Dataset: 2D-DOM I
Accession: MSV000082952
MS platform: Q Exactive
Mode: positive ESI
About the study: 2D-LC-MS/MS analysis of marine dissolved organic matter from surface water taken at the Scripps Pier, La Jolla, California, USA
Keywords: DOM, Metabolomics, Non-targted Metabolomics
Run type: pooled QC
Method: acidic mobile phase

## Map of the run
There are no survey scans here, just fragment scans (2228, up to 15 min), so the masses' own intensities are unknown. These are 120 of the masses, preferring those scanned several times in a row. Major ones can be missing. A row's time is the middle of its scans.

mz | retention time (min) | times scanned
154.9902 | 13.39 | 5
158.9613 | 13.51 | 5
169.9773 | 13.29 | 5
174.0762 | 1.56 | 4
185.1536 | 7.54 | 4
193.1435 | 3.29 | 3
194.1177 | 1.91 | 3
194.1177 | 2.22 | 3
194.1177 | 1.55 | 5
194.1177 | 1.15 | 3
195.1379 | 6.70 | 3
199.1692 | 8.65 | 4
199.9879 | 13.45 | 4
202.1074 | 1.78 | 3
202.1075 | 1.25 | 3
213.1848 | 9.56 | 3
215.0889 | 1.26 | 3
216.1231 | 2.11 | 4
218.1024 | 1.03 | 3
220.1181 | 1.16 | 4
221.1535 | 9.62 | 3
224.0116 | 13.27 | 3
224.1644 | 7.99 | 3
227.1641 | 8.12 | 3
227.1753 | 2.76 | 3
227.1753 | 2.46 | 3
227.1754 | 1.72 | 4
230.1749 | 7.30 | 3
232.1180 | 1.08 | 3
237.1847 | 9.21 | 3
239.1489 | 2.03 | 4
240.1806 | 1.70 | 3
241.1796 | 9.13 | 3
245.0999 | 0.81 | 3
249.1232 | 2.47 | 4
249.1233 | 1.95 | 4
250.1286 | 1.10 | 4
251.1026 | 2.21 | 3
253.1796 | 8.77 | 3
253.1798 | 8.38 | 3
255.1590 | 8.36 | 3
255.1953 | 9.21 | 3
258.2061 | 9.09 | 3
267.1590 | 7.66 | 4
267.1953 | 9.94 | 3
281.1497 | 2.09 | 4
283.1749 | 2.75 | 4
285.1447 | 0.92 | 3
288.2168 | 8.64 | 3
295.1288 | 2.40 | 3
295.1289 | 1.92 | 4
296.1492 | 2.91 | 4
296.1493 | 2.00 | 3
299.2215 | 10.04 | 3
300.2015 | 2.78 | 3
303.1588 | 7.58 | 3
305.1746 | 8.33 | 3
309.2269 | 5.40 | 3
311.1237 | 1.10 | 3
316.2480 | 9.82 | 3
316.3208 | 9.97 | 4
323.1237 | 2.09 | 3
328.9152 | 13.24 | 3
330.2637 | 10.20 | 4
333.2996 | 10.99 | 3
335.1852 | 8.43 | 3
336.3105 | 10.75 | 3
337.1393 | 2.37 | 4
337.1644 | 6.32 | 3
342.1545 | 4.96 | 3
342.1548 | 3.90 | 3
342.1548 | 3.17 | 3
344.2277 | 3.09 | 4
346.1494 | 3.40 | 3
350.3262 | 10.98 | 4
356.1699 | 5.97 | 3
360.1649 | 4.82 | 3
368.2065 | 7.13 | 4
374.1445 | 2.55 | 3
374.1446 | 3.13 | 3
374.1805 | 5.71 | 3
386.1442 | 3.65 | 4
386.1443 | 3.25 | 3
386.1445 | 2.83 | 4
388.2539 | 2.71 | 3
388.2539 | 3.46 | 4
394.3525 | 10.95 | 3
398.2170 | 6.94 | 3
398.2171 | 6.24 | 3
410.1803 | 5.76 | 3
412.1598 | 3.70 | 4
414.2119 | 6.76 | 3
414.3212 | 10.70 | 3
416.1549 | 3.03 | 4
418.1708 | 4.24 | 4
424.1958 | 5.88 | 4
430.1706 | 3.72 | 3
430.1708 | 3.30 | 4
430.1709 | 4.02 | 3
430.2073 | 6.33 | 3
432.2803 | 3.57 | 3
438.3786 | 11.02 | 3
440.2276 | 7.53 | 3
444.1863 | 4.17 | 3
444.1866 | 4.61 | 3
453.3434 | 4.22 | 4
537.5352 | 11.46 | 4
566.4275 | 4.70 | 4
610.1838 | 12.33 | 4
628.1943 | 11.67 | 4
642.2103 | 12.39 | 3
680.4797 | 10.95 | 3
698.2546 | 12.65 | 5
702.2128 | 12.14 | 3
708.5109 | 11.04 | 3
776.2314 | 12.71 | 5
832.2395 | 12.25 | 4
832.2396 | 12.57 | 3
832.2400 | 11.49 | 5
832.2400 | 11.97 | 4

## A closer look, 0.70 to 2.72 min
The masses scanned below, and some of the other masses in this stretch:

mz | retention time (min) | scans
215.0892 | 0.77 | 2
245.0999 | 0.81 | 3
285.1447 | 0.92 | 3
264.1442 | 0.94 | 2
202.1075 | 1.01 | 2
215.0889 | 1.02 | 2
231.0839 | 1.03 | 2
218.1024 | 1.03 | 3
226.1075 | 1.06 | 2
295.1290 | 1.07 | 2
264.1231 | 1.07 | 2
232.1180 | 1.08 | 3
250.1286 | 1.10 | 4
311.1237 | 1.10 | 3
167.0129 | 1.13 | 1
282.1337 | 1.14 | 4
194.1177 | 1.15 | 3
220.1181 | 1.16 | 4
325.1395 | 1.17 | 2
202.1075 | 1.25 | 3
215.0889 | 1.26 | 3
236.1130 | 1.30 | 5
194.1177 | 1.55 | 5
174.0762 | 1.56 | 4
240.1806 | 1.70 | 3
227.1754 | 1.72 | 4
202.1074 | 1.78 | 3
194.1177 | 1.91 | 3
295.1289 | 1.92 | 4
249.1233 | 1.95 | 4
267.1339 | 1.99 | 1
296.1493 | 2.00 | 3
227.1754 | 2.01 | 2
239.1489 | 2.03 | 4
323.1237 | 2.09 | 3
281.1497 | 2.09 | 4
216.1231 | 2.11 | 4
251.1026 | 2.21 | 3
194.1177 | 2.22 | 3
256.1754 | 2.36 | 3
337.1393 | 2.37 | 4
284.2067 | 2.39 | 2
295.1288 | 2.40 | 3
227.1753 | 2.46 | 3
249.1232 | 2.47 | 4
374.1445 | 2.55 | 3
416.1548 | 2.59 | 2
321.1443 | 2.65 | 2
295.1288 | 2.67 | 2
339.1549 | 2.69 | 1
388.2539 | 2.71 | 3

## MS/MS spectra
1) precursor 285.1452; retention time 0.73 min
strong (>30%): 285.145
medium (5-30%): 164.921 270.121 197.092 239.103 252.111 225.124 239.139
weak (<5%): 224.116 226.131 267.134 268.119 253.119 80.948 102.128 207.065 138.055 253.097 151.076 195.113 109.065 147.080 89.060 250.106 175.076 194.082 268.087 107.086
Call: The ion is C13H21N2O5+. Class: Carboxylic acids and derivatives. A better scan would help confirm this.
Peak assignments: 89.060 C4H9O2+ (loss of C9H12N2O3); 102.128 C6H16N+ (loss of C7H5NO5); 107.086 C8H11+ (loss of C5H10N2O5); 109.065 C7H9O+ (loss of C6H12N2O4); 138.055 C7H8NO2+ (loss of C6H13NO3); 147.080 C10H11O+ (loss of C3H10N2O4); 151.076 C9H11O2+ (loss of C4H10N2O3); 175.076 C11H11O2+; 194.082 C10H12NO3+ (loss of C3H9NO2); 195.113 C10H15N2O2+ (loss of C3H6O3); 197.092 C9H13N2O3+ (loss of C4H8O2); 207.065 C11H11O4+; 224.116 C11H16N2O3+•; 225.124 C11H17N2O3+ (loss of C2H4O2); 239.103 C11H15N2O4+ (loss of C2H6O); 239.139 C12H19N2O3+ (loss of CH2O2); 252.111 C12H16N2O4+•; 253.119 C12H17N2O4+ (loss of CH4O); 267.134 C13H19N2O4+ (loss of H2O); 268.119 C13H18NO5+ (loss of NH3); 270.121 C12H18N2O5+•; 285.145 precursor

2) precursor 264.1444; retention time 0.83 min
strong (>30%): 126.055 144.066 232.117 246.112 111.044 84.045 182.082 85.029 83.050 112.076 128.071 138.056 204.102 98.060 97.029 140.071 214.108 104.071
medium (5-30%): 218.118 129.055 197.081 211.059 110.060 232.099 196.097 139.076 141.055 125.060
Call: Best ion formula, uncertain: C11H22NO6+.
Peak assignments: 83.050 C5H7O+ (loss of C6H15NO5); 84.045 C4H6NO+ (loss of C7H16O5); 85.029 C4H5O2+ (loss of C7H17NO4); 97.029 C5H5O2+; 98.060 C5H8NO+ (loss of C6H14O5); 104.071 C4H10NO2+ (loss of C7H12O4); 110.060 C6H8NO+; 111.044 C6H7O2+; 112.076 C6H10NO+ (loss of C5H12O5); 125.060 C7H9O2+; 126.055 C6H8NO2+; 128.071 C6H10NO2+ (loss of C5H12O4); 129.055 C6H9O3+ (loss of C5H13NO3); 138.056 C7H8NO2+; 139.076 C8H11O2+; 140.071 C7H10NO2+; 141.055 C7H9O3+; 144.066 C6H10NO3+ (loss of C5H12O3); 182.082 C9H12NO3+; 196.097 C10H14NO3+; 197.081 C10H13O4+; 214.108 C10H16NO4+

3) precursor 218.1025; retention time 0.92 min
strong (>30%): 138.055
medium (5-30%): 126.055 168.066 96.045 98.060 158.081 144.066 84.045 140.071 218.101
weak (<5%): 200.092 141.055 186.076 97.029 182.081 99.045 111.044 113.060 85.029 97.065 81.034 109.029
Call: [M+H-H2O]+ of C9H17NO6; a weak lead is COC1C(CO)OC(O)C(NC(C)=O)C1O or something close to it.
Possible structures for C9H17NO6 [M+H-H2O]+ (probability): 0.16 COC1C(CO)OC(O)C(NC(C)=O)C1O; 0.16 COC1C(O)C(CO)OC(O)C1NC(C)=O; 0.09 COCC1OC(O)C(NC(C)=O)C(O)C1O; 0.07 Methyl 2-acetamido-2-deoxy-glucopyranoside, COC1OC(CO)C(O)C(O)C1NC(C)=O; 0.52 none of these
Peak assignments: 84.045 C4H6NO+ (loss of C5H10O4); 96.045 C5H6NO+ (loss of C4H10O4); 98.060 C5H8NO+ (loss of C4H8O4); 126.055 C6H8NO2+ (loss of C3H8O3); 138.055 C7H8NO2+; 140.071 C7H10NO2+ (loss of C2H6O3); 141.055 C7H9O3+ (loss of C2H7NO2); 144.066 C6H10NO3+ (loss of C3H6O2); 158.081 C7H12NO3+ (loss of C2H4O2); 168.066 C8H10NO3+; 186.076 C8H12NO4+ (loss of CH4O); 200.092 C9H14NO4+ (loss of H2O); 218.101 precursor

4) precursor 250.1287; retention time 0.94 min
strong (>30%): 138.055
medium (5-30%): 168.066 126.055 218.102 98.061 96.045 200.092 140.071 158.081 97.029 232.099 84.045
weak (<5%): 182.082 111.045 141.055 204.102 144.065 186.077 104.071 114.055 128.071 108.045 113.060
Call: [M+H]+ of C10H19NO6; a weak lead is COC1OC(CO)C(OC)C(O)C1NC(C)=O or something close to it. Class: Organooxygen compounds.
Peak assignments: 84.045 C4H6NO+ (loss of C6H14O5); 96.045 C5H6NO+; 97.029 C5H5O2+; 98.061 C5H8NO+ (loss of C5H12O5); 111.045 C6H7O2+; 126.055 C6H8NO2+; 138.055 C7H8NO2+; 140.071 C7H10NO2+; 141.055 C7H9O3+; 158.081 C7H12NO3+ (loss of C3H8O3); 168.066 C8H10NO3+; 182.082 C9H12NO3+; 200.092 C9H14NO4+; 218.102 C9H16NO5+ (loss of CH4O)

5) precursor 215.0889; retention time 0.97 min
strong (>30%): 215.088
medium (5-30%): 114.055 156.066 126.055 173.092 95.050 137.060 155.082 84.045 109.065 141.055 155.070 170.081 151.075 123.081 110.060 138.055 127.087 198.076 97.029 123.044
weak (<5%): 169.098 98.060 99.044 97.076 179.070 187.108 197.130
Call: Fragments with one fitting formula: 173.092 C7H13N2O3+, 169.098 C8H13N2O2+, 156.066 C7H10NO3+, 155.082 C7H11N2O2+, 141.055 C7H9O3+, 138.055 C7H8NO2+, 110.060 C6H8NO+, 98.060 C5H8NO+, 97.076 C5H9N2+.

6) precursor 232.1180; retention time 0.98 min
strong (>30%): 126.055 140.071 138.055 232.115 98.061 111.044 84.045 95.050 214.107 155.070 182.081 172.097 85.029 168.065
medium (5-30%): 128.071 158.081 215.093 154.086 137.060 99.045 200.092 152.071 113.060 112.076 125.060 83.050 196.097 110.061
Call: Comes out with scan 4, and together they fit one molecule, C10H19NO6, as [M+H]+ there and [M+H-H2O]+ here. From this scan alone: Mass differences fit NH3 to 215.093, H2O to 214.107, CH4O to 200.092, C2H4O2 to 172.097. Fragments with one fitting formula: 172.097 C8H14NO3+, 155.070 C8H11O3+, 154.086 C8H12NO2+, 140.071 C7H10NO2+, 128.071 C6H10NO2+, 126.055 C6H8NO2+, 125.060 C7H9O2+, 113.060 C6H9O2+, 112.076 C6H10NO+, 111.044 C6H7O2+, 110.061 C6H8NO+, 99.045 C5H7O2+, 98.061 C5H8NO+, 95.050 C6H7O+, 85.029 C4H5O2+, 84.045 C4H6NO+, 83.050 C5H7O+.

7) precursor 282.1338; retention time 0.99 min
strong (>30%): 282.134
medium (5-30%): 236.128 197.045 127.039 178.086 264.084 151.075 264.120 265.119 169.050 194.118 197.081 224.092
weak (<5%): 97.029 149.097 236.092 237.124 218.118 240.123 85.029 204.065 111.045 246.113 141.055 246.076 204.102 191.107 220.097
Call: [M+H]+ of C14H19NO5; a weak lead is CC(=O)CC(C)NC(Cc1ccc(O)c(O)c1)C(=O)O or something close to it.
Peak assignments: 85.029 C4H5O2+ (loss of C10H15NO3); 97.029 C5H5O2+ (loss of C9H15NO3); 111.045 C6H7O2+ (loss of C8H13NO3); 127.039 C6H7O3+ (loss of C8H13NO2); 141.055 C7H9O3+ (loss of C7H11NO2); 149.097 C10H13O+ (loss of C4H7NO4); 151.075 C9H11O2+ (loss of C5H9NO3); 169.050 C8H9O4+ (loss of C6H11NO); 178.086 C10H12NO2+ (loss of C4H8O3); 191.107 C12H15O2+ (loss of C2H5NO3); 194.118 C11H16NO2+ (loss of C3H4O3); 197.045 C9H9O5+ (loss of C5H11N); 197.081 C10H13O4+ (loss of C4H7NO); 204.065 C11H10NO3+; 204.102 C12H14NO2+ (loss of C2H6O3); 218.118 C13H16NO2+ (loss of CH2O2 + H2O); 220.097 C12H14NO3+ (loss of C2H6O2); 224.092 C11H14NO4+ (loss of C3H6O); 236.092 C12H14NO4+ (loss of C2H6O); 236.128 C13H18NO3+ (loss of CH2O2); 240.123 C12H18NO4+ (loss of C2H2O); 246.113 C14H16NO3+ (loss of 2 H2O); 282.134 precursor

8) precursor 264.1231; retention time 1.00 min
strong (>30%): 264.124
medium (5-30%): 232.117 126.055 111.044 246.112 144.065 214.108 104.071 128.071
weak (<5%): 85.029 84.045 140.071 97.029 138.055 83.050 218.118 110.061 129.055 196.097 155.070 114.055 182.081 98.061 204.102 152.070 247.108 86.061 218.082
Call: The ion is C14H18NO4+.
Peak assignments: 83.050 C5H7O+ (loss of C9H11NO3); 84.045 C4H6NO+ (loss of C10H12O3); 85.029 C4H5O2+ (loss of C10H13NO2); 86.061 C4H8NO+ (loss of C10H10O3); 97.029 C5H5O2+ (loss of C9H13NO2); 98.061 C5H8NO+ (loss of C9H10O3); 104.071 C4H10NO2+ (loss of C10H8O2); 110.061 C6H8NO+ (loss of C8H10O3); 111.044 C6H7O2+ (loss of C8H11NO2); 114.055 C5H8NO2+ (loss of C9H10O2); 126.055 C6H8NO2+ (loss of C8H10O2); 128.071 C6H10NO2+ (loss of C8H8O2); 129.055 C6H9O3+ (loss of C8H9NO); 138.055 C7H8NO2+ (loss of C7H10O2); 140.071 C7H10NO2+ (loss of C7H8O2); 144.065 C6H10NO3+ (loss of C8H8O); 152.070 C8H10NO2+ (loss of C6H8O2); 155.070 C8H11O3+ (loss of C6H7NO); 182.081 C9H12NO3+ (loss of C5H6O); 196.097 C10H14NO3+ (loss of C4H4O); 204.102 C12H14NO2+ (loss of C2H4O2); 214.108 C10H16NO4+ (loss of C4H2); 218.082 C12H12NO3+ (loss of C2H6O); 218.118 C13H16NO2+ (loss of CH2O2); 264.124 precursor

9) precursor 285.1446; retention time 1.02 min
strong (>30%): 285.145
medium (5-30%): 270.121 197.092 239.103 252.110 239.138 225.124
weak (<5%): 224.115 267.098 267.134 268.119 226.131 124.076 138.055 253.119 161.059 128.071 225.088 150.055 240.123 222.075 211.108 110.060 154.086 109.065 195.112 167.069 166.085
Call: [M+H]+ of C13H20N2O5, probably Palythene, CC=CNC1=C(OC)C(=NCC(=O)O)CC(O)(CO)C1. Class: Carboxylic acids and derivatives.
Possible structures for C13H20N2O5 [M+H]+ (probability): 0.72 Palythene, CC=CNC1=C(OC)C(=NCC(=O)O)CC(O)(CO)C1; 0.28 none of these
Peak assignments: 109.065 C7H9O+ (loss of C6H12N2O4); 110.060 C6H8NO+ (loss of C7H13NO4); 124.076 C7H10NO+ (loss of C6H11NO4); 128.071 C6H10NO2+ (loss of C7H11NO3); 138.055 C7H8NO2+ (loss of C6H13NO3); 150.055 C8H8NO2+ (loss of C5H13NO3); 154.086 C8H12NO2+ (loss of C5H9NO3); 161.059 C10H9O2+; 197.092 C9H13N2O3+ (loss of C4H8O2); 211.108 C10H15N2O3+ (loss of C3H6O2); 224.115 C11H16N2O3+•; 225.088 C10H13N2O4+ (loss of C3H8O); 225.124 C11H17N2O3+ (piece *N=C1CC(O)(CO)CC(NC=CC)=C1OC); 239.103 C11H15N2O4+ (loss of C2H6O); 240.123 C12H18NO4+ (loss of CH3NO); 252.110 C12H16N2O4+•; 253.119 C12H17N2O4+ (loss of CH4O); 267.134 C13H19N2O4+ (loss of H2O); 268.119 C13H18NO5+ (loss of NH3); 270.121 C12H18N2O5+•; 285.145 precursor

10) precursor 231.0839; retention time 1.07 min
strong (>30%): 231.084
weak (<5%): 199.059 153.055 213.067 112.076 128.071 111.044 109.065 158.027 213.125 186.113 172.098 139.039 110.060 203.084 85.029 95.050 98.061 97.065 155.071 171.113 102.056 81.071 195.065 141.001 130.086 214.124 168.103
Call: Best ion formula, uncertain: C8H16NaO6+. Another ion of the same compound would help confirm this.

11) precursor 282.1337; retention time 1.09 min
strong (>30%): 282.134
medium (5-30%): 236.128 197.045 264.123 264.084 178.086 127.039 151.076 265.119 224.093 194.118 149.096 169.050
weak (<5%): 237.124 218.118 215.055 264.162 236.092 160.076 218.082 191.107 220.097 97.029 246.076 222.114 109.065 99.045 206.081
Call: [M+H]+ of C14H19NO5; a weak lead is CC(=O)CC(C)NC(Cc1ccc(O)c(O)c1)C(=O)O or something close to it.
Peak assignments: 97.029 C5H5O2+ (loss of C9H15NO3); 99.045 C5H7O2+ (loss of C9H13NO3); 109.065 C7H9O+ (loss of C7H11NO4); 127.039 C6H7O3+ (loss of C8H13NO2); 149.096 C10H13O+ (loss of C4H7NO4); 151.076 C9H11O2+ (loss of C5H9NO3); 160.076 C10H10NO+ (loss of C4H10O4); 169.050 C8H9O4+ (loss of C6H11NO); 178.086 C10H12NO2+ (loss of C4H8O3); 191.107 C12H15O2+ (loss of C2H5NO3); 194.118 C11H16NO2+ (loss of C3H4O3); 197.045 C9H9O5+ (loss of C5H11N); 206.081 C11H12NO3+ (loss of C3H8O2); 218.082 C12H12NO3+; 218.118 C13H16NO2+ (loss of CH2O2 + H2O); 220.097 C12H14NO3+ (loss of C2H6O2); 224.093 C11H14NO4+ (loss of C3H6O); 236.092 C12H14NO4+ (loss of C2H6O); 236.128 C13H18NO3+ (loss of CH2O2); 264.123 C14H18NO4+ (loss of H2O); 282.134 precursor

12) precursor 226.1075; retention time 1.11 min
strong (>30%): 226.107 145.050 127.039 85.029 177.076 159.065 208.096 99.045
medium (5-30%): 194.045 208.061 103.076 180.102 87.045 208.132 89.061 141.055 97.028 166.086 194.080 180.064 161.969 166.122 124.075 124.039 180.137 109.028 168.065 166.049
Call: Mass differences fit CH2O2 to 180.102. Ranked ion formulas (unconfirmed): C11H16NO4+ 0.93. Top candidate: [M+H]+ of C11H15NO4. Under C11H16NO4+: assigned product ions: 180.102 C10H14NO2+, 166.049 C8H8NO3+, 159.065 C7H11O4+, 145.050 C6H9O4+, 141.055 C7H9O3+, 127.039 C6H7O3+, 124.075 C7H10NO+, 124.039 C6H6NO2+, 109.028 C6H5O2+, 103.076 C5H11O2+, 99.045 C5H7O2+, 97.028 C5H5O2+, 89.061 C4H9O2+, 87.045 C4H7O2+, 85.029 C4H5O2+.

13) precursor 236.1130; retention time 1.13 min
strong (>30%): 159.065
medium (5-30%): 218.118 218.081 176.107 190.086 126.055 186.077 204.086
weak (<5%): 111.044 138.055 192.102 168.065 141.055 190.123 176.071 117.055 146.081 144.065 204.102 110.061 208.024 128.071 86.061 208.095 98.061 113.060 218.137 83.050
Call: [M+NH4]+ of C9H14O6, probably triacetin, CC(=O)OCC(COC(C)=O)OC(C)=O.
Possible structures for C9H14O6 [M+NH4]+ (probability): 0.77 triacetin, CC(=O)OCC(COC(C)=O)OC(C)=O; 0.04 1,1-diacetyloxypropan-2-yl acetate, CC(=O)OC(C)C(OC(C)=O)OC(C)=O; 0.19 none of these
Peak assignments: 111.044 C6H7O2+; 159.065 C7H11O4+ (loss of C2H7NO2); 186.077 C8H12NO4+; 204.086 C8H14NO5+ (loss of CH4O)

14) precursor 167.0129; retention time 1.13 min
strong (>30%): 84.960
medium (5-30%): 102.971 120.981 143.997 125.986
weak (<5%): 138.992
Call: Likely inorganic or metal-containing ion.

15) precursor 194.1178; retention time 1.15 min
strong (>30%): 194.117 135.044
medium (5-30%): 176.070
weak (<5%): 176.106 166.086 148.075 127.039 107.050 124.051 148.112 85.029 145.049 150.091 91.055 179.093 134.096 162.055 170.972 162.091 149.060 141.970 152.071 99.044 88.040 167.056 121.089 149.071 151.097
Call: Ion C11H16NO2+, likely [M+H]+ of C11H15NO2; structure open.
Possible structures for C11H15NO2 [M+H]+ (probability): 0.13 2-phenyl-2-(propylamino)acetic acid, CCCNC(C(=O)O)c1ccccc1; 0.07 2-phenyl-2-(trimethylazaniumyl)acetate, C[N+](C)(C)C(C(=O)[O-])c1ccccc1; 0.80 none of these
Peak assignments: 85.029 C4H5O2+ (loss of C7H11N); 91.055 C7H7+ (loss of C4H9NO2); 107.050 C7H7O+ (loss of C4H9NO); 134.096 C9H12N+ (loss of C2H4O2); 135.044 C8H7O2+ (loss of C3H9N); 148.075 C9H10NO+ (loss of C2H6O); 148.112 C10H14N+ (loss of CH2O2); 150.091 C9H12NO+ (loss of C2H4O); 166.086 C9H12NO2+ (loss of C2H4); 176.106 C11H14NO+ (loss of H2O); 194.117 precursor

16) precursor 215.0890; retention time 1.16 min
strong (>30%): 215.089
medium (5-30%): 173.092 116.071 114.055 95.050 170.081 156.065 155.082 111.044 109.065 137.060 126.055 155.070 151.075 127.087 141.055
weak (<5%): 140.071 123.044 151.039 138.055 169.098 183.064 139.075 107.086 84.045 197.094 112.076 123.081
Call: Ion C8H16NaO5+, likely [M+Na]+ of C8H16O5; structure open.

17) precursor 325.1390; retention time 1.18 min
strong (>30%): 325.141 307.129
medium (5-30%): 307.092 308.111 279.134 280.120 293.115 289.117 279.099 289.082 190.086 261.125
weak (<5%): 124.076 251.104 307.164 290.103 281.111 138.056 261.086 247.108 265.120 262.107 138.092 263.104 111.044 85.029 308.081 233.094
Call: Ion C15H21N2O6+, likely [M+H]+ of C15H20N2O6; structure open.
Peak assignments: 85.029 C4H5O2+; 111.044 C6H7O2+; 124.076 C7H10NO+; 138.056 C7H8NO2+ (loss of C8H13NO4); 138.092 C8H12NO+ (loss of C7H9NO5); 190.086 C11H12NO2+ (loss of C4H9NO4); 247.108 C13H15N2O3+ (loss of C2H6O3); 251.104 C12H15N2O4+ (loss of C3H6O2); 262.107 C14H16NO4+ (loss of CH5NO2); 263.104 C13H15N2O4+ (loss of C2H6O2); 265.120 C13H17N2O4+ (loss of C2H4O2); 279.099 C13H15N2O5+ (loss of C2H6O); 279.134 C14H19N2O4+ (loss of CH2O2); 290.103 C15H16NO5+ (loss of H2O + NH3); 293.115 C14H17N2O5+ (loss of CH4O); 307.129 C15H19N2O5+ (loss of H2O); 325.141 precursor

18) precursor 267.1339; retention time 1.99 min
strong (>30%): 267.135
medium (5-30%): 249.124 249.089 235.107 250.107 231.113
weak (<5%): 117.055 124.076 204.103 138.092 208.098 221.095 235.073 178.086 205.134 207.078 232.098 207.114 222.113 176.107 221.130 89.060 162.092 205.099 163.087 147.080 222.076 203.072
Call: Ion C13H19N2O4+, likely [M+H]+ of C13H18N2O4; structure open.
Peak assignments: 89.060 C4H9O2+ (loss of C9H10N2O2); 117.055 C5H9O3+ (loss of C8H10N2O); 124.076 C7H10NO+ (loss of C6H9NO3); 138.092 C8H12NO+ (loss of C5H7NO3); 147.080 C10H11O+ (loss of C3H8N2O3); 162.092 C10H12NO+ (loss of C3H7NO3); 163.087 C9H11N2O+ (loss of C4H8O3); 176.107 C11H14NO+ (loss of C2H5NO3); 178.086 C10H12NO2+ (loss of C3H7NO2); 204.103 C12H14NO2+ (loss of CH5NO2); 205.134 C12H17N2O+ (loss of CH2O3); 207.078 C10H11N2O3+ (loss of C3H8O); 207.114 C11H15N2O2+ (loss of C2H4O2); 208.098 C11H14NO3+ (loss of C2H5NO); 221.130 C12H17N2O2+ (loss of CH2O2); 222.076 C11H12NO4+ (loss of C2H7N); 222.113 C12H16NO3+ (loss of CH3NO); 231.113 C13H15N2O2+ (loss of 2 H2O); 232.098 C13H14NO3+ (loss of H2O + NH3); 249.124 C13H17N2O3+ (loss of H2O); 267.135 precursor

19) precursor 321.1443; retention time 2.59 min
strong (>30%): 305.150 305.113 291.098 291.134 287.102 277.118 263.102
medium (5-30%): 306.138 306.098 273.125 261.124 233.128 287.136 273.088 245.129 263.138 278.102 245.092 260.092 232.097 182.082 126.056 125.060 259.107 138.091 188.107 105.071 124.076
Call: The ion is C16H21N2O5+. A better scan would help confirm this.
Peak assignments: 105.071 C8H9+; 124.076 C7H10NO+ (loss of C9H11NO4); 125.060 C7H9O2+ (loss of C9H12N2O3); 126.056 C6H8NO2+ (loss of C10H13NO3); 138.091 C8H12NO+ (loss of C8H9NO4); 182.082 C9H12NO3+ (loss of C7H9NO2); 188.107 C12H14NO+ (loss of C4H7NO4); 232.097 C13H14NO3+ (loss of C3H7NO2); 233.128 C13H17N2O2+ (loss of C3H4O3); 245.092 C13H13N2O3+ (loss of C3H8O2); 245.129 C14H17N2O2+ (loss of C2H4O3); 260.092 C14H14NO4+ (loss of C2H7NO); 261.124 C14H17N2O3+ (loss of C2H4O2); 263.102 C13H15N2O4+ (loss of C3H6O); 273.088 C14H13N2O4+; 273.125 C15H17N2O3+ (loss of CH4O2); 278.102 C14H16NO5+ (loss of C2H5N); 291.098 C14H15N2O5+ (loss of C2H6); 291.134 C15H19N2O4+ (loss of CH2O)

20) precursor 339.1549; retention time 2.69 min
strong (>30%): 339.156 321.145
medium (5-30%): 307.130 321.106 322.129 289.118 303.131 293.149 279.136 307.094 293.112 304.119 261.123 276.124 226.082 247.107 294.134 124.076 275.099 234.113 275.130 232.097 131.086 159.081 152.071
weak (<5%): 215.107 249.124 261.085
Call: Best ion formula, uncertain: C16H23N2O6+.
Peak assignments: 124.076 C7H10NO+; 131.086 C10H11+; 152.071 C8H10NO2+ (loss of C8H13NO4); 159.081 C11H11O+ (loss of C5H12N2O5); 215.107 C14H15O2+ (loss of C2H8N2O4); 232.097 C13H14NO3+ (loss of C3H9NO3); 234.113 C13H16NO3+ (loss of C3H7NO3); 249.124 C13H17N2O3+ (loss of C3H6O3); 276.124 C15H18NO4+ (loss of CH5NO2); 289.118 C15H17N2O4+; 293.149 C15H21N2O4+ (loss of CH2O2); 294.134 C15H20NO5+ (loss of CH3NO); 304.119 C16H18NO5+ (loss of H2O + NH3); 307.130 C15H19N2O5+ (loss of CH4O); 321.145 C16H21N2O5+ (loss of H2O); 322.129 C16H20NO6+ (loss of NH3); 339.156 precursor

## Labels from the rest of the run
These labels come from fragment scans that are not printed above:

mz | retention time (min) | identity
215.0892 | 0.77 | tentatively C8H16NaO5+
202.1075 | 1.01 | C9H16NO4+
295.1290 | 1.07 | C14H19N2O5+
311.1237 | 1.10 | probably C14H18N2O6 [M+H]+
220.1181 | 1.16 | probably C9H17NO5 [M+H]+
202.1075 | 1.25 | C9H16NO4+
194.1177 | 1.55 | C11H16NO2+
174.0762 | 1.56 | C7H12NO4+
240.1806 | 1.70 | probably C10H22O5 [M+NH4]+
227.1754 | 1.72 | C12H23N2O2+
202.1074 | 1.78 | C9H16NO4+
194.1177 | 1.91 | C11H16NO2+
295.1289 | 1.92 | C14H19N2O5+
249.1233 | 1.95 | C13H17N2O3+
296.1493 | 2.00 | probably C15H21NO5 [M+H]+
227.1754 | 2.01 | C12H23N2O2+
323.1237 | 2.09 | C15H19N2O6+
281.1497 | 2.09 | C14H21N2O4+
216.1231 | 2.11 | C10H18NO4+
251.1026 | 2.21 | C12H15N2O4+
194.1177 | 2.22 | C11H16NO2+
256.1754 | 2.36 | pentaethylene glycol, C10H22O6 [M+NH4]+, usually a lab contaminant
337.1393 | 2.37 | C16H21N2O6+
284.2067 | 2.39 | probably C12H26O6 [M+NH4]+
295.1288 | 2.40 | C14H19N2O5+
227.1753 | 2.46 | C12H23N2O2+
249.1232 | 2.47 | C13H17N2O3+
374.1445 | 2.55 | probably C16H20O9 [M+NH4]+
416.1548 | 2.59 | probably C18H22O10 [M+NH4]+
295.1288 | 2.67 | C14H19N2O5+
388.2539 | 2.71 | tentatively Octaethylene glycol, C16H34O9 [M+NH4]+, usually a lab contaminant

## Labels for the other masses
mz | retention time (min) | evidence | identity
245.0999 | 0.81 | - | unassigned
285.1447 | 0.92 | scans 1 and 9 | likely Palythene, C13H20N2O5 [M+H]+
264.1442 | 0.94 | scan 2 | tentatively C11H22NO6+
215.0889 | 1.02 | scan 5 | unassigned
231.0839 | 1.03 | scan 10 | tentatively C8H16NaO6+
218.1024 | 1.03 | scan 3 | tentatively COC1C(CO)OC(O)C(NC(C)=O)C1O or an isomer, C9H17NO6 [M+H-H2O]+
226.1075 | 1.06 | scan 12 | unassigned
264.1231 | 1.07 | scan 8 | C14H18NO4+
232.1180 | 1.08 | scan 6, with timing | probably [M+H-H2O]+ of the molecule that gives 250.1286 (tentatively COC1OC(CO)C(OC)C(O)C1NC(C)=O or an isomer)
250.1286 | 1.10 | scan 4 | tentatively COC1OC(CO)C(OC)C(O)C1NC(C)=O or an isomer, C10H19NO6 [M+H]+
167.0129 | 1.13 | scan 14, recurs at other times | probably an inorganic or metal-containing ion (perhaps background, or a peak's tail)
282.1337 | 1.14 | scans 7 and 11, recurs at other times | tentatively CC(=O)CC(C)NC(Cc1ccc(O)c(O)c1)C(=O)O or an isomer, C14H19NO5 [M+H]+ (perhaps background, or a peak's tail)
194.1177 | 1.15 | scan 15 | probably C11H15NO2 [M+H]+
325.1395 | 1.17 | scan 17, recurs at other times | probably C15H20N2O6 [M+H]+ (perhaps background, or a peak's tail)
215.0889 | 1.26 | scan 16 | probably C8H16O5 [M+Na]+
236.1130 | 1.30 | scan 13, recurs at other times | likely triacetin, C9H14O6 [M+NH4]+ (perhaps background, or a peak's tail)
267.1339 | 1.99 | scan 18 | probably C13H18N2O4 [M+H]+
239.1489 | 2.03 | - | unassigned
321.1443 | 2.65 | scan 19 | probably C16H21N2O5+
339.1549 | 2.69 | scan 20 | tentatively C16H23N2O6+

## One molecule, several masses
- At 1.10 min, 2 masses probably come from one molecule, tentatively COC1OC(CO)C(OC)C(O)C1NC(C)=O or an isomer (C10H19NO6): 250.1286 [M+H]+ and 232.1180 [M+H-H2O]+.